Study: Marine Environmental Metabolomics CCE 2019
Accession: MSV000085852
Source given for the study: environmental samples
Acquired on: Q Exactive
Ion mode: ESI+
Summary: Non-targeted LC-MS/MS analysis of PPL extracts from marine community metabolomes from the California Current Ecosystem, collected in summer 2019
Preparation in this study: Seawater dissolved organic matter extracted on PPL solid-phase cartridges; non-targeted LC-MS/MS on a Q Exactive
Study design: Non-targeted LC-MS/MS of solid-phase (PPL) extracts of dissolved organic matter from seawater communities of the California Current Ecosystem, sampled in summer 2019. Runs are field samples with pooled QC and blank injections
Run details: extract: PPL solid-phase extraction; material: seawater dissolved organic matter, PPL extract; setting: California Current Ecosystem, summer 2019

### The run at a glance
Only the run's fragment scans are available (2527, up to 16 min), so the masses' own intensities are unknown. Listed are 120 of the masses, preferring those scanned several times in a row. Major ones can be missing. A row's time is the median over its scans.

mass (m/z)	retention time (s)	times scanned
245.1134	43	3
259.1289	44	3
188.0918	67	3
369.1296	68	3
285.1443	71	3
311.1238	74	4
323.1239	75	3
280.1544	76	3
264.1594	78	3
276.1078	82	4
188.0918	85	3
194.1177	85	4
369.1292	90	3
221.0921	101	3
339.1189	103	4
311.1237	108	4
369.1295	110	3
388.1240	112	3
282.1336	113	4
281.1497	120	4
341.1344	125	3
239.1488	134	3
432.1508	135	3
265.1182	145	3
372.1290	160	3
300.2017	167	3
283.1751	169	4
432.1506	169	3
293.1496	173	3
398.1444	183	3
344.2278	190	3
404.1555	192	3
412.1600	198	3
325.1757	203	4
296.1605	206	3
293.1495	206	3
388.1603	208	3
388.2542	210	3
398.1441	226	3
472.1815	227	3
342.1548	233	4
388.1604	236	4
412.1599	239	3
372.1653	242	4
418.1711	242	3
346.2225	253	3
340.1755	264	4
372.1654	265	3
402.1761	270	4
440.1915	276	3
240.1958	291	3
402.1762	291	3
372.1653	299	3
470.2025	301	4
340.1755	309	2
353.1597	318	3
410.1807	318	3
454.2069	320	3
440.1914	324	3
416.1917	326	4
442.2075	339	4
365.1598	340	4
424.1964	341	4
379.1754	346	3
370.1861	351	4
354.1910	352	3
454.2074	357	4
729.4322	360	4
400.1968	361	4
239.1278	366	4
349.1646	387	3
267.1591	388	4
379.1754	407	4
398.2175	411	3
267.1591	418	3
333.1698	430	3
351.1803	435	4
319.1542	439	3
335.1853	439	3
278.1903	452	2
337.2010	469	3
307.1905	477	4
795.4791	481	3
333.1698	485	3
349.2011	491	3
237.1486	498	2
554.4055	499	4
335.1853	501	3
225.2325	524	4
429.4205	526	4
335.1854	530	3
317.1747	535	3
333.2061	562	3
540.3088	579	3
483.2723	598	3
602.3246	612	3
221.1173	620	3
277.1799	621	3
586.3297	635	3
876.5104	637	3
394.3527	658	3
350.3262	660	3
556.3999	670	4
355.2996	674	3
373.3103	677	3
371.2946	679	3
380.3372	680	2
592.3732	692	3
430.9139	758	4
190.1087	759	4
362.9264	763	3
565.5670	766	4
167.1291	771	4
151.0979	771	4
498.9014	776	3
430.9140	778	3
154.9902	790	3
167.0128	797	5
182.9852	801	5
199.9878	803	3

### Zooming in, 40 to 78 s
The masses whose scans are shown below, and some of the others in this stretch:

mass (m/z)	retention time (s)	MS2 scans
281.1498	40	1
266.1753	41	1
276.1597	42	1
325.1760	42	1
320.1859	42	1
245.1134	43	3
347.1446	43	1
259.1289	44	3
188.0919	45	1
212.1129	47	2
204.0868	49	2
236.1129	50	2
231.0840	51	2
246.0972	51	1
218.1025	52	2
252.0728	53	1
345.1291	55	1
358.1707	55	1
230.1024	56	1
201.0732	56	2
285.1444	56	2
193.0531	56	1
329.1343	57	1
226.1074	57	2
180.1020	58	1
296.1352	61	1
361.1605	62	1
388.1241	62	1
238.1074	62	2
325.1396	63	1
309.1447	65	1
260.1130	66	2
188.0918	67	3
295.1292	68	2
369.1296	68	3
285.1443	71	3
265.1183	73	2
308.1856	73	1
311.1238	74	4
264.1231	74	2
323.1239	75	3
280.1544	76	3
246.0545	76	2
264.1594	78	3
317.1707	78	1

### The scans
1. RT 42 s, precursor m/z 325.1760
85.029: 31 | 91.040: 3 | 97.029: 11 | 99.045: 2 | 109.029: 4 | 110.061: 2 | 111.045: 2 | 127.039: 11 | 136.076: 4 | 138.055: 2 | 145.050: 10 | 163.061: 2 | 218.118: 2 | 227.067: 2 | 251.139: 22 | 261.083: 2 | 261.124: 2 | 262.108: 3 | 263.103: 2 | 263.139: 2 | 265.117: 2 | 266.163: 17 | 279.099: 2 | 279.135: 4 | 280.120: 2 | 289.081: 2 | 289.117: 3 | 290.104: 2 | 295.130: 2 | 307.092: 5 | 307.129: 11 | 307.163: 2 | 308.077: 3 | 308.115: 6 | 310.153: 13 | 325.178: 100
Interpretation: Best ion formula, uncertain: C16H25N2O5+. (p = 0.56).
Annotated peaks:
m/z 85.029 C4H5O2+
m/z 91.040 C3H7O3+
m/z 97.029 C5H5O2+
m/z 99.045 C5H7O2+
m/z 109.029 C6H5O2+
m/z 110.061 C6H8NO+
m/z 111.045 C6H7O2+
m/z 127.039 C6H7O3+
m/z 136.076 C8H10NO+
m/z 138.055 C7H8NO2+
m/z 145.050 C6H9O4+
m/z 163.061 C6H11O5+
m/z 218.118 C13H16NO2+
m/z 227.067 C9H11N2O5+ loss of C7H14
m/z 251.139 C13H19N2O3+ loss of C3H6O2
m/z 261.124 C14H17N2O3+
m/z 262.108 C14H16NO4+
m/z 263.103 C13H15N2O4+
m/z 263.139 C14H19N2O3+ loss of C2H6O2
m/z 266.163 C14H22N2O3+•
m/z 279.135 C14H19N2O4+ loss of C2H6O
m/z 295.130 C14H19N2O5+ loss of C2H6
m/z 310.153 C15H22N2O5+•
m/z 325.178 C16H25N2O5+ (precursor)

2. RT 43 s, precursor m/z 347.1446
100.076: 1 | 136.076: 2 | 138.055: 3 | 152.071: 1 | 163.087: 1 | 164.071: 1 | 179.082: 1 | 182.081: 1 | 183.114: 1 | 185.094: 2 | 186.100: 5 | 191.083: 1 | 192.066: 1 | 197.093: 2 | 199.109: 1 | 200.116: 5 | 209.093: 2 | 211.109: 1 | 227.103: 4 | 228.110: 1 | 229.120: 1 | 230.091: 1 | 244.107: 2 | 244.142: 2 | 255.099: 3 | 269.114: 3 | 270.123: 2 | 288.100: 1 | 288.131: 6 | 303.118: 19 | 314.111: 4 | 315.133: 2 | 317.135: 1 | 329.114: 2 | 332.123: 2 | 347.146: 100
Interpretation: [M+H]+ of C14H22N2O8, probably Porphyra-334, COC1=C(NC(C(=O)O)C(C)O)CC(O)(CO)CC1=NCC(=O)O.

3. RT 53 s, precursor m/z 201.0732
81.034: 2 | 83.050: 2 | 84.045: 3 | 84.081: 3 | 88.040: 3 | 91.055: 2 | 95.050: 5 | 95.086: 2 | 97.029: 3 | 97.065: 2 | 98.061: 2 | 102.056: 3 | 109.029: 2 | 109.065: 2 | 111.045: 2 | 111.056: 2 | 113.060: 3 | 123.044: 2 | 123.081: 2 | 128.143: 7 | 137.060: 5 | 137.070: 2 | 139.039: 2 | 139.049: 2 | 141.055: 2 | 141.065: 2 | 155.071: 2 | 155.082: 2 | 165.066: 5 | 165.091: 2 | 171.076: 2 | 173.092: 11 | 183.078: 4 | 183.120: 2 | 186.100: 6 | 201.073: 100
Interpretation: Fragments with one fitting formula: 171.076 C7H11N2O3+, 91.055 C7H7+, 84.045 C4H6NO+. Formula: undetermined. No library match.

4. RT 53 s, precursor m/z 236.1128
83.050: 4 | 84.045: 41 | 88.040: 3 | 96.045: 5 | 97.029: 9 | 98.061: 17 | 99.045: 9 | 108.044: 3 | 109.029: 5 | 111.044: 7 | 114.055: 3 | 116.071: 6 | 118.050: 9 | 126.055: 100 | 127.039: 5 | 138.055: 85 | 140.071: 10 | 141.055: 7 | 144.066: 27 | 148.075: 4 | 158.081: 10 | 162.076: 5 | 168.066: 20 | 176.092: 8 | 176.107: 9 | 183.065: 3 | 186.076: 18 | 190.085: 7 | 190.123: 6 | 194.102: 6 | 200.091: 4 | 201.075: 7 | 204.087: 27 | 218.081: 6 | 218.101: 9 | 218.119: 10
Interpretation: Likely Methyl 2-acetamido-2-deoxy-glucopyranoside, COC1OC(CO)C(O)C(O)C1NC(C)=O or a close isomer (C9H17NO6, [M+H]+). (p = 0.76). Class: Organooxygen compounds.
Annotated peaks:
m/z 84.045 C4H6NO+
m/z 96.045 C5H6NO+
m/z 97.029 C5H5O2+
m/z 98.061 C5H8NO+
m/z 99.045 C5H7O2+
m/z 109.029 C6H5O2+
m/z 111.044 C6H7O2+
m/z 116.071 C5H10NO2+
m/z 118.050 C4H8NO3+
m/z 126.055 C6H8NO2+
m/z 127.039 C6H7O3+
m/z 138.055 C7H8NO2+
m/z 140.071 C7H10NO2+
m/z 141.055 C7H9O3+
m/z 144.066 C6H10NO3+ loss of C3H8O3
m/z 158.081 C7H12NO3+ loss of C2H6O3
m/z 162.076 C6H12NO4+ loss of C3H6O2
m/z 168.066 C8H10NO3+
m/z 176.092 C7H14NO4+ loss of C2H4O2
m/z 186.076 C8H12NO4+
m/z 194.102 C7H16NO5+ loss of C2H2O
m/z 201.075 C9H13O5+ loss of H2O + NH3
m/z 204.087 C8H14NO5+ loss of CH4O

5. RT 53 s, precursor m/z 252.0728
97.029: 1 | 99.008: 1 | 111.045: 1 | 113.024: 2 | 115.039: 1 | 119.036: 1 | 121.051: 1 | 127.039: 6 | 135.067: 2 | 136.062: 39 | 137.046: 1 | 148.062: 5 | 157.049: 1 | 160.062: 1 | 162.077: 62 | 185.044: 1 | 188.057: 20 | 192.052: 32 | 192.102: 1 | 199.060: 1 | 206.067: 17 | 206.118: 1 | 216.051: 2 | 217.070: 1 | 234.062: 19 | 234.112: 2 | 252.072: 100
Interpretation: [M+H]+ of C9H9N5O4, probably 2-(9H-purin-6-ylamino)butanedioic acid, O=C(O)CC(Nc1ncnc2[nH]cnc12)C(=O)O. (p = 0.70).
Annotated peaks:
m/z 127.039 C6H7O3+
m/z 136.062 C5H6N5+ protonated adenine
m/z 162.077 C7H8N5+ loss of C2H2O4
m/z 188.057 C8H6N5O+ loss of CH2O2 + H2O
m/z 192.052 C7H6N5O2+ (piece *C(Nc1ncnc2[nH]cnc12)C(=O)O)
m/z 206.067 C8H8N5O2+ loss of CH2O2
m/z 252.072 C9H10N5O4+ (precursor)
Ranked candidates for C9H9N5O4 [M+H]+:
0.70 2-(9H-purin-6-ylamino)butanedioic acid, O=C(O)CC(Nc1ncnc2[nH]cnc12)C(=O)O
0.30 other

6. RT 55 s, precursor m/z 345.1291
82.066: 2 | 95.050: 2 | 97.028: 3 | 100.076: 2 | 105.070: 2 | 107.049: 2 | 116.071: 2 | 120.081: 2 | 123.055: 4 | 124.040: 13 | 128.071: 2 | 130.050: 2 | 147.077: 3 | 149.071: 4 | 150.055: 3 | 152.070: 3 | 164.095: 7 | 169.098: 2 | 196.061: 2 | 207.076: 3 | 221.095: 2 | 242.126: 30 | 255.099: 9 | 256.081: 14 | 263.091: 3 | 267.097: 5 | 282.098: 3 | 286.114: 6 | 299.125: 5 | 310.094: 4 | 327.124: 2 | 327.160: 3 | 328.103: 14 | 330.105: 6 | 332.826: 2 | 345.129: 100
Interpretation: Best ion formula, uncertain: C14H21N2O8+. (p = 0.81).
Annotated peaks:
m/z 82.066 C5H8N+
m/z 95.050 C6H7O+
m/z 97.028 C5H5O2+
m/z 100.076 C5H10NO+
m/z 105.070 C8H9+
m/z 107.049 C7H7O+
m/z 116.071 C5H10NO2+
m/z 120.081 C8H10N+
m/z 123.055 C6H7N2O+
m/z 124.040 C6H6NO2+
m/z 128.071 C6H10NO2+
m/z 130.050 C5H8NO3+
m/z 147.077 C5H11N2O3+
m/z 149.071 C8H9N2O+
m/z 150.055 C8H8NO2+
m/z 152.070 C8H10NO2+
m/z 164.095 C9H12N2O+•
m/z 169.098 C8H13N2O2+
m/z 196.061 C9H10NO4+
m/z 207.076 C10H11N2O3+
m/z 242.126 C11H18N2O4+•
m/z 255.099 C11H15N2O5+ loss of C3H6O3
m/z 282.098 C13H16NO6+ loss of CH5NO2
m/z 299.125 C13H19N2O6+ loss of CH2O2
m/z 328.103 C14H18NO8+ loss of NH3
m/z 345.129 C14H21N2O8+ (precursor)

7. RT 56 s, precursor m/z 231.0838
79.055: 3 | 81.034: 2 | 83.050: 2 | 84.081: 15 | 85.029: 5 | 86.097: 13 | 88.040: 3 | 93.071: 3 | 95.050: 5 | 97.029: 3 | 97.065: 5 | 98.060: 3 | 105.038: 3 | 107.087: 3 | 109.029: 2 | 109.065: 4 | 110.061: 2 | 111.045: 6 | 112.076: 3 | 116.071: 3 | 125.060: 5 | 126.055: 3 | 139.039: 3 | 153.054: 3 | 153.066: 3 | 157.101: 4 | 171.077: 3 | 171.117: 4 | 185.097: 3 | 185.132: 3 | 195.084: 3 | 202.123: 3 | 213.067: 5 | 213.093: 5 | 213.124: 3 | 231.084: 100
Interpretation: Fragments with one fitting formula: 171.117 C13H15+, 171.077 C7H11N2O3+, 157.101 C12H13+, 126.055 C6H8NO2+, 112.076 C6H10NO+, 110.061 C6H8NO+, 98.060 C5H8NO+, 95.050 C6H7O+, 93.071 C7H9+, 79.055 C6H7+. Formula: undetermined. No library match.

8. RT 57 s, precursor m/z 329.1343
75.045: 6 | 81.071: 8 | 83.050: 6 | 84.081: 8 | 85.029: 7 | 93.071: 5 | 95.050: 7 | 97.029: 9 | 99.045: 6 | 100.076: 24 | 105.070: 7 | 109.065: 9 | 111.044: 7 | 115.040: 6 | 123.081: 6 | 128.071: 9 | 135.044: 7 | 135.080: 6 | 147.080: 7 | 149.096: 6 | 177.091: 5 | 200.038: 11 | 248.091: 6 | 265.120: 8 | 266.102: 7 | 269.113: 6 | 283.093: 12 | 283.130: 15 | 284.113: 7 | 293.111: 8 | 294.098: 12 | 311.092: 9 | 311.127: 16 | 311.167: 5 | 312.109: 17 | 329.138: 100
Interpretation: Precursor loses NH3 to 312.109, H2O + NH3 to 294.098, CH2O2 to 283.130, C2H6O to 283.093. Fragments with one fitting formula: 147.080 C10H11O+, 128.071 C6H10NO2+, 123.081 C8H11O+, 115.040 C5H7O3+, 111.044 C6H7O2+, 109.065 C7H9O+, 105.070 C8H9+, 100.076 C5H10NO+, 99.045 C5H7O2+, 97.029 C5H5O2+, 95.050 C6H7O+, 93.071 C7H9+, 85.029 C4H5O2+, 84.081 C5H10N+, 81.071 C6H9+, 75.045 C3H7O2+. Formula: undetermined. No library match.

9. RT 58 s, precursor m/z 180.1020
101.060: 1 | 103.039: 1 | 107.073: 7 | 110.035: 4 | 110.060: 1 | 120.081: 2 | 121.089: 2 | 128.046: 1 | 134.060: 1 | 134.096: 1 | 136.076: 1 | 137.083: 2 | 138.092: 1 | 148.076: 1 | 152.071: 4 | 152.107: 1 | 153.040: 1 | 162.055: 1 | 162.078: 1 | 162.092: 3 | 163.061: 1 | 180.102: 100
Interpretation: Likely formula C10H13NO2 ([M+H]+, ion C10H14NO2+). (p = 0.87).
Annotated peaks:
m/z 101.060 C5H9O2+ loss of C5H5N
m/z 107.073 C7H9N+•
m/z 110.060 C6H8NO+ loss of C4H6O
m/z 120.081 C8H10N+ loss of C2H4O2
m/z 134.060 C8H8NO+ loss of C2H6O
m/z 134.096 C9H12N+ loss of CH2O2
m/z 136.076 C8H10NO+ loss of C2H4O
m/z 138.092 C8H12NO+ loss of C2H2O
m/z 148.076 C9H10NO+ loss of CH4O
m/z 152.071 C8H10NO2+ loss of C2H4
m/z 152.107 C9H14NO+ loss of CO
m/z 162.092 C10H12NO+ loss of H2O
m/z 180.102 C10H14NO2+ (precursor)

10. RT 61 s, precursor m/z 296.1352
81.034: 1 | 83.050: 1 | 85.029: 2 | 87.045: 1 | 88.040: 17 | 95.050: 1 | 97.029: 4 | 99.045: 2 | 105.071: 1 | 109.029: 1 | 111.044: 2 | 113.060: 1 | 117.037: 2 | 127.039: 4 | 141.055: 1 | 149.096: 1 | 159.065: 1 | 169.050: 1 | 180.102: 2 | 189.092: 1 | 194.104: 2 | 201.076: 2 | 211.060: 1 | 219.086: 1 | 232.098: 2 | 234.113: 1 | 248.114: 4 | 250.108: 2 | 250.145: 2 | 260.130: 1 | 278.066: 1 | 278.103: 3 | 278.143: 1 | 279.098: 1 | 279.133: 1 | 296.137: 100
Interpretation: Fragments with one fitting formula: 149.096 C10H13O+, 113.060 C6H9O2+, 99.045 C5H7O2+, 95.050 C6H7O+, 88.040 C3H6NO2+, 87.045 C4H7O2+, 85.029 C4H5O2+, 83.050 C5H7O+, 81.034 C5H5O+. Formula: undetermined. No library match.

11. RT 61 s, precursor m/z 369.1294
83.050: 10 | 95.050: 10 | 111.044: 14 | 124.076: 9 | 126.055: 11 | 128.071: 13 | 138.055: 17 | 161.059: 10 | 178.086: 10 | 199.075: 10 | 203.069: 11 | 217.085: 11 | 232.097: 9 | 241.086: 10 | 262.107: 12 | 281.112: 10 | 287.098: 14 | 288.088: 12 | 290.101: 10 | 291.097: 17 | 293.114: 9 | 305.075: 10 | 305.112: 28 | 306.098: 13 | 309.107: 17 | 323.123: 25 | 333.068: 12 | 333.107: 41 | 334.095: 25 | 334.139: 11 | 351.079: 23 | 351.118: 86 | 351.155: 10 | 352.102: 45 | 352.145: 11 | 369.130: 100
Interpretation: Composition C16H21N2O8+; not identified further. This scan alone may not settle the call.

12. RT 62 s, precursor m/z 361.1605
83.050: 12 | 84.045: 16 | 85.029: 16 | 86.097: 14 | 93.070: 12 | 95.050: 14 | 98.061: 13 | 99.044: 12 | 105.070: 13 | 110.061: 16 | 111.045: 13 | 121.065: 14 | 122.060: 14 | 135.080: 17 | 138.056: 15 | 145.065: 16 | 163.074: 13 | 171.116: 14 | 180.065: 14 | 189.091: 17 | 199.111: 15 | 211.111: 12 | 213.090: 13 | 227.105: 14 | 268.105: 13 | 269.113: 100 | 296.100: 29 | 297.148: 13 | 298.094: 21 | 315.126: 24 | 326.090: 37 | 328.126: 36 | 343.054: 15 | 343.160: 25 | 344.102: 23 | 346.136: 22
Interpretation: Fragments with one fitting formula: 138.056 C7H8NO2+, 135.080 C9H11O+, 122.060 C7H8NO+, 121.065 C8H9O+, 111.045 C6H7O2+, 110.061 C6H8NO+, 105.070 C8H9+, 99.044 C5H7O2+, 98.061 C5H8NO+, 95.050 C6H7O+, 93.070 C7H9+, 86.097 C5H12N+, 85.029 C4H5O2+, 84.045 C4H6NO+, 83.050 C5H7O+. Formula: undetermined. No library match.

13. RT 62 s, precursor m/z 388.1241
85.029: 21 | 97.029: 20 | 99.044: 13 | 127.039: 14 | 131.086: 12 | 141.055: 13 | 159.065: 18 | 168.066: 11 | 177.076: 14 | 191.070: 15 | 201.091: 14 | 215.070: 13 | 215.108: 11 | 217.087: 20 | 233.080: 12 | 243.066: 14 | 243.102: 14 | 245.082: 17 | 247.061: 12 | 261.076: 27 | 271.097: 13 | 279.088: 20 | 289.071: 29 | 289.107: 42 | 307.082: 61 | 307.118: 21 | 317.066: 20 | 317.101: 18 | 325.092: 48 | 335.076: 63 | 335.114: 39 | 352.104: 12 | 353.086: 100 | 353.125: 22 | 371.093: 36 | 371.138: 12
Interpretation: Likely formula C16H18O10 ([M+NH4]+, ion C16H22NO10+). (p = 0.92).
Annotated peaks:
m/z 85.029 C4H5O2+
m/z 97.029 C5H5O2+
m/z 99.044 C5H7O2+
m/z 127.039 C6H7O3+
m/z 131.086 C10H11+
m/z 141.055 C7H9O3+
m/z 159.065 C7H11O4+
m/z 168.066 C8H10NO3+
m/z 177.076 C7H13O5+
m/z 191.070 C11H11O3+
m/z 201.091 C13H13O2+
m/z 215.070 C13H11O3+
m/z 215.108 C14H15O2+
m/z 217.087 C13H13O3+
m/z 243.066 C14H11O4+
m/z 243.102 C15H15O3+
m/z 245.082 C14H13O4+
m/z 247.061 C13H11O5+
m/z 261.076 C14H13O5+
m/z 279.088 C14H15O6+
m/z 289.071 C15H13O6+
m/z 307.082 C15H15O7+
m/z 317.066 C16H13O7+
m/z 325.092 C15H17O8+ loss of CH5NO2
m/z 335.076 C16H15O8+ loss of 2 H2O + NH3
m/z 352.104 C16H18NO8+ loss of 2 H2O

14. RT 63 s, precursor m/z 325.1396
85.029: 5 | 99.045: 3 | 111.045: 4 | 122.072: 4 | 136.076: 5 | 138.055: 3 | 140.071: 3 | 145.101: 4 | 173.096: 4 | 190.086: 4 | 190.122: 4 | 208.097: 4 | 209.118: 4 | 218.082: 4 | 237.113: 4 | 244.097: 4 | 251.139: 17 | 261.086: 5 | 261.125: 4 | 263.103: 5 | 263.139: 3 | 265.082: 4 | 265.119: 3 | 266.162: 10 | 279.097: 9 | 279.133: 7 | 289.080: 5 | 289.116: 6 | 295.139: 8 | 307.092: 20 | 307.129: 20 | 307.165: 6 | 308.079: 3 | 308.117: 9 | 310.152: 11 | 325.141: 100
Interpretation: Composition C15H21N2O6+; not identified further. This scan alone may not settle the call. (p = 0.96).
Annotated peaks:
m/z 85.029 C4H5O2+
m/z 99.045 C5H7O2+
m/z 111.045 C6H7O2+
m/z 136.076 C8H10NO+
m/z 138.055 C7H8NO2+
m/z 140.071 C7H10NO2+
m/z 173.096 C12H13O+
m/z 190.086 C11H12NO2+
m/z 208.097 C11H14NO3+
m/z 209.118 C12H17O3+
m/z 218.082 C12H12NO3+
m/z 237.113 C13H17O4+ loss of C2H4N2O2
m/z 244.097 C14H14NO3+
m/z 251.139 C13H19N2O3+ loss of C2H2O3
m/z 261.125 C14H17N2O3+ loss of CH2O2 + H2O
m/z 263.103 C13H15N2O4+ loss of C2H6O2
m/z 263.139 C14H19N2O3+ loss of CH2O3
m/z 265.082 C12H13N2O5+ loss of C3H8O
m/z 265.119 C13H17N2O4+ loss of C2H4O2
m/z 307.129 C15H19N2O5+ loss of H2O
m/z 325.141 C15H21N2O6+ (precursor)

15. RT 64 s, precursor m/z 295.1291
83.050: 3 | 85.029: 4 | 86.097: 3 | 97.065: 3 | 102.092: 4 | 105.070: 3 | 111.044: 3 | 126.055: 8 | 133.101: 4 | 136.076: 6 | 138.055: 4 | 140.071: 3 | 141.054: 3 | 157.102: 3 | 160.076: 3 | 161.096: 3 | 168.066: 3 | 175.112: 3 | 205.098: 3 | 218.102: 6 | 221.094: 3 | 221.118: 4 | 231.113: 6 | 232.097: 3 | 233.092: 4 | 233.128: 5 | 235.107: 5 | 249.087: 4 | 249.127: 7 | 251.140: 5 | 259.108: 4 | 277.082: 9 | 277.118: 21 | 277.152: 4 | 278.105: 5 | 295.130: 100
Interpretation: Likely formula C14H18N2O5 ([M+H]+, ion C14H19N2O5+). (p = 0.84).
Annotated peaks:
m/z 83.050 C5H7O+
m/z 85.029 C4H5O2+
m/z 86.097 C5H12N+
m/z 97.065 C6H9O+
m/z 102.092 C5H12NO+
m/z 105.070 C8H9+
m/z 111.044 C6H7O2+
m/z 126.055 C6H8NO2+
m/z 136.076 C8H10NO+
m/z 138.055 C7H8NO2+
m/z 140.071 C7H10NO2+
m/z 141.054 C7H9O3+
m/z 157.102 C12H13+
m/z 160.076 C10H10NO+
m/z 161.096 C11H13O+
m/z 168.066 C8H10NO3+
m/z 175.112 C12H15O+
m/z 205.098 C11H13N2O2+ loss of C3H6O3
m/z 221.118 C13H17O3+ loss of CH2N2O2
m/z 231.113 C13H15N2O2+ loss of CH2O2 + H2O
m/z 232.097 C13H14NO3+ loss of CH5NO2
m/z 233.092 C12H13N2O3+ loss of C2H6O2
m/z 233.128 C13H17N2O2+ loss of CH2O3
m/z 235.107 C12H15N2O3+ loss of C2H4O2
m/z 249.087 C12H13N2O4+ loss of C2H6O
m/z 251.140 C13H19N2O3+ loss of CO2
m/z 259.108 C14H15N2O3+ loss of 2 H2O
m/z 277.118 C14H17N2O4+ loss of H2O
m/z 295.130 C14H19N2O5+ (precursor)
Ranked candidates for C14H18N2O5 [M+H]+:
0.05 YHP dipeptide, NC(Cc1ccc(O)cc1)C(=O)N1CC(O)CC1C(=O)O
0.05 CC(=O)N(C(=O)C(C)N)C(Cc1ccc(O)cc1)C(=O)O
0.90 other

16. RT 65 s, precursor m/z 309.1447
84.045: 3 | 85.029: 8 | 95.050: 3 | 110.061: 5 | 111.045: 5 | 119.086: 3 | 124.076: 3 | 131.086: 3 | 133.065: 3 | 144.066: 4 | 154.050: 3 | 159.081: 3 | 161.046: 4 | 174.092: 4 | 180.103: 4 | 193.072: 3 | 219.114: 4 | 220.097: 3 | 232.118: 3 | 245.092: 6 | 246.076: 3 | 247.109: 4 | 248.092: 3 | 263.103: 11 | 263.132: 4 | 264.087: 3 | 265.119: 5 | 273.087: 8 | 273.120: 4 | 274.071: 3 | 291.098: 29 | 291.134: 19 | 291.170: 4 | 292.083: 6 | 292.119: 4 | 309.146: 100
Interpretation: Best ion formula, uncertain: C15H21N2O5+. (p = 0.59).
Annotated peaks:
m/z 84.045 C4H6NO+
m/z 85.029 C4H5O2+
m/z 95.050 C6H7O+
m/z 110.061 C6H8NO+
m/z 111.045 C6H7O2+
m/z 119.086 C9H11+
m/z 124.076 C7H10NO+
m/z 131.086 C10H11+
m/z 133.065 C9H9O+
m/z 144.066 C6H10NO3+
m/z 154.050 C7H8NO3+
m/z 159.081 C11H11O+
m/z 161.046 C6H9O5+
m/z 174.092 C11H12NO+
m/z 180.103 C10H14NO2+
m/z 219.114 C12H15N2O2+ loss of C3H6O3
m/z 220.097 C12H14NO3+ loss of C3H7NO2
m/z 232.118 C10H18NO5+ loss of C5H3N
m/z 245.092 C13H13N2O3+
m/z 247.109 C13H15N2O3+ loss of C2H6O2
m/z 248.092 C13H14NO4+ loss of C2H7NO
m/z 263.103 C13H15N2O4+ loss of C2H6O
m/z 264.087 C13H14NO5+ loss of C2H7N
m/z 265.119 C13H17N2O4+ loss of C2H4O
m/z 291.134 C15H19N2O4+ loss of H2O
m/z 292.119 C15H18NO5+ loss of NH3
m/z 309.146 C15H21N2O5+ (precursor)

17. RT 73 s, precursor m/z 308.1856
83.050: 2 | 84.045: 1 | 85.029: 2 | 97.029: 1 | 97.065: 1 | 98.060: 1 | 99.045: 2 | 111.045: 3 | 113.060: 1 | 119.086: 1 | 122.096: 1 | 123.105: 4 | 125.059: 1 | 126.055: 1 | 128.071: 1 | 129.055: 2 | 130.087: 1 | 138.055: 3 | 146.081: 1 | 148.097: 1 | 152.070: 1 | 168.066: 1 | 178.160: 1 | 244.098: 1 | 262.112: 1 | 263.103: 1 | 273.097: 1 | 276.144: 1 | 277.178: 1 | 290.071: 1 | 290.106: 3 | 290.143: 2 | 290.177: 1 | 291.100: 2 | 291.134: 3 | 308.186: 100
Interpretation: Best ion formula, uncertain: C17H26NO4+. This scan alone may not settle the call. (p = 0.80).
Annotated peaks:
m/z 83.050 C5H7O+
m/z 84.045 C4H6NO+
m/z 85.029 C4H5O2+
m/z 97.029 C5H5O2+
m/z 97.065 C6H9O+
m/z 98.060 C5H8NO+
m/z 99.045 C5H7O2+
m/z 111.045 C6H7O2+
m/z 113.060 C6H9O2+
m/z 119.086 C9H11+
m/z 122.096 C8H12N+
m/z 125.059 C7H9O2+
m/z 126.055 C6H8NO2+
m/z 128.071 C6H10NO2+
m/z 129.055 C6H9O3+
m/z 130.087 C6H12NO2+
m/z 138.055 C7H8NO2+
m/z 146.081 C6H12NO3+
m/z 148.097 C6H14NO3+
m/z 152.070 C8H10NO2+
m/z 168.066 C8H10NO3+
m/z 178.160 C12H20N+
m/z 308.186 C17H26NO4+ (precursor)

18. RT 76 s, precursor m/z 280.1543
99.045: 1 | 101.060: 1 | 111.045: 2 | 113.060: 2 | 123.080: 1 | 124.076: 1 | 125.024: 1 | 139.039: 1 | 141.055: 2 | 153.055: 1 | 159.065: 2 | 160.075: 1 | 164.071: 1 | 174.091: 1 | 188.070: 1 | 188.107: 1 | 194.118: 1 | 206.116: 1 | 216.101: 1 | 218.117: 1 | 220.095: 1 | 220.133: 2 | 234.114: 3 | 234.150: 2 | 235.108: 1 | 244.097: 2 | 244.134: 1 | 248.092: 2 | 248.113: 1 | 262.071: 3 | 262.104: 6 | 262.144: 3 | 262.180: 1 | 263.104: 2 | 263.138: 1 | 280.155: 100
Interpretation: Best ion formula, uncertain: C15H22NO4+. (p = 0.90).
Annotated peaks:
m/z 99.045 C5H7O2+
m/z 101.060 C5H9O2+
m/z 111.045 C6H7O2+
m/z 113.060 C6H9O2+
m/z 123.080 C8H11O+
m/z 124.076 C7H10NO+
m/z 125.024 C6H5O3+
m/z 139.039 C7H7O3+
m/z 141.055 C7H9O3+
m/z 153.055 C8H9O3+
m/z 159.065 C7H11O4+
m/z 164.071 C9H10NO2+
m/z 174.091 C11H12NO+
m/z 188.107 C12H14NO+ loss of C3H8O3
m/z 194.118 C11H16NO2+ loss of C4H6O2
m/z 218.117 C13H16NO2+ loss of C2H6O2
m/z 220.133 C13H18NO2+ loss of C2H4O2
m/z 234.114 C13H16NO3+ loss of C2H6O
m/z 234.150 C14H20NO2+ loss of CH2O2
m/z 244.134 C15H18NO2+ loss of 2 H2O
m/z 262.144 C15H20NO3+ loss of H2O
m/z 280.155 C15H22NO4+ (precursor)

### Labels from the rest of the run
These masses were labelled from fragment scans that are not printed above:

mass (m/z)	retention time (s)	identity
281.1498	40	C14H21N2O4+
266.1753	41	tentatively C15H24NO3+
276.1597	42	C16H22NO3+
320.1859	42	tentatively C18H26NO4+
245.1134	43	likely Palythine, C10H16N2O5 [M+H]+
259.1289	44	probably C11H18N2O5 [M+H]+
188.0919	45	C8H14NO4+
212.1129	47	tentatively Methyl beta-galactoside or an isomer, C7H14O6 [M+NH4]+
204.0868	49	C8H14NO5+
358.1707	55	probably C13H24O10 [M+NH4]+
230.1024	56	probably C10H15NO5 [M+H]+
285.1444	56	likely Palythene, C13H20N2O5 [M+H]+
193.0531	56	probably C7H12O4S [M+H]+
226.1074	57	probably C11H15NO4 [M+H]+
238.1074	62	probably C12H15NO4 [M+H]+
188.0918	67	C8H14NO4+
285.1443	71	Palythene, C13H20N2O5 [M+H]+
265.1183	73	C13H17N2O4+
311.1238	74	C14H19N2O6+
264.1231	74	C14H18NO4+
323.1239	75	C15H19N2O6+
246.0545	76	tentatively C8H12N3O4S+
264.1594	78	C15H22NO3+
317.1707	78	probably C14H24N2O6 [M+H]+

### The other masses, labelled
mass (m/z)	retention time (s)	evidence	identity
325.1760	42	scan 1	tentatively C16H25N2O5+
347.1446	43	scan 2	likely Porphyra-334, C14H22N2O8 [M+H]+
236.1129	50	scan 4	likely Methyl 2-acetamido-2-deoxy-glucopyranoside or an isomer, C9H17NO6 [M+H]+
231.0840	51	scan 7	no label
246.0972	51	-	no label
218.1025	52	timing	probably [M+H-H2O]+ of the molecule that gives 236.1129 (likely Methyl 2-acetamido-2-deoxy-glucopyranoside or an isomer)
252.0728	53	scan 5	likely 2-(9H-purin-6-ylamino)butanedioic acid, C9H9N5O4 [M+H]+
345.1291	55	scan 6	tentatively C14H21N2O8+
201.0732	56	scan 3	no label
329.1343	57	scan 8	no label
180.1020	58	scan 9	probably C10H13NO2 [M+H]+
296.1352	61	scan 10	no label
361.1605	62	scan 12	no label
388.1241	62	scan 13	probably C16H18O10 [M+NH4]+
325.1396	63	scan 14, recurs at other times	probably C15H21N2O6+ (perhaps background, or a peak's tail)
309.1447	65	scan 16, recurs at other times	tentatively C15H21N2O5+ (perhaps background, or a peak's tail)
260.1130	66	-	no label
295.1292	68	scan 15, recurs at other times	probably C14H18N2O5 [M+H]+ (perhaps background, or a peak's tail)
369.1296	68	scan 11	probably C16H21N2O8+
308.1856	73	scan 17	tentatively C17H26NO4+
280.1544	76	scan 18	tentatively C15H22NO4+

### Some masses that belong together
- At 50 s, 2 masses probably come from one molecule, likely Methyl 2-acetamido-2-deoxy-glucopyranoside or an isomer (C9H17NO6): 236.1129 [M+H]+ and 218.1025 [M+H-H2O]+.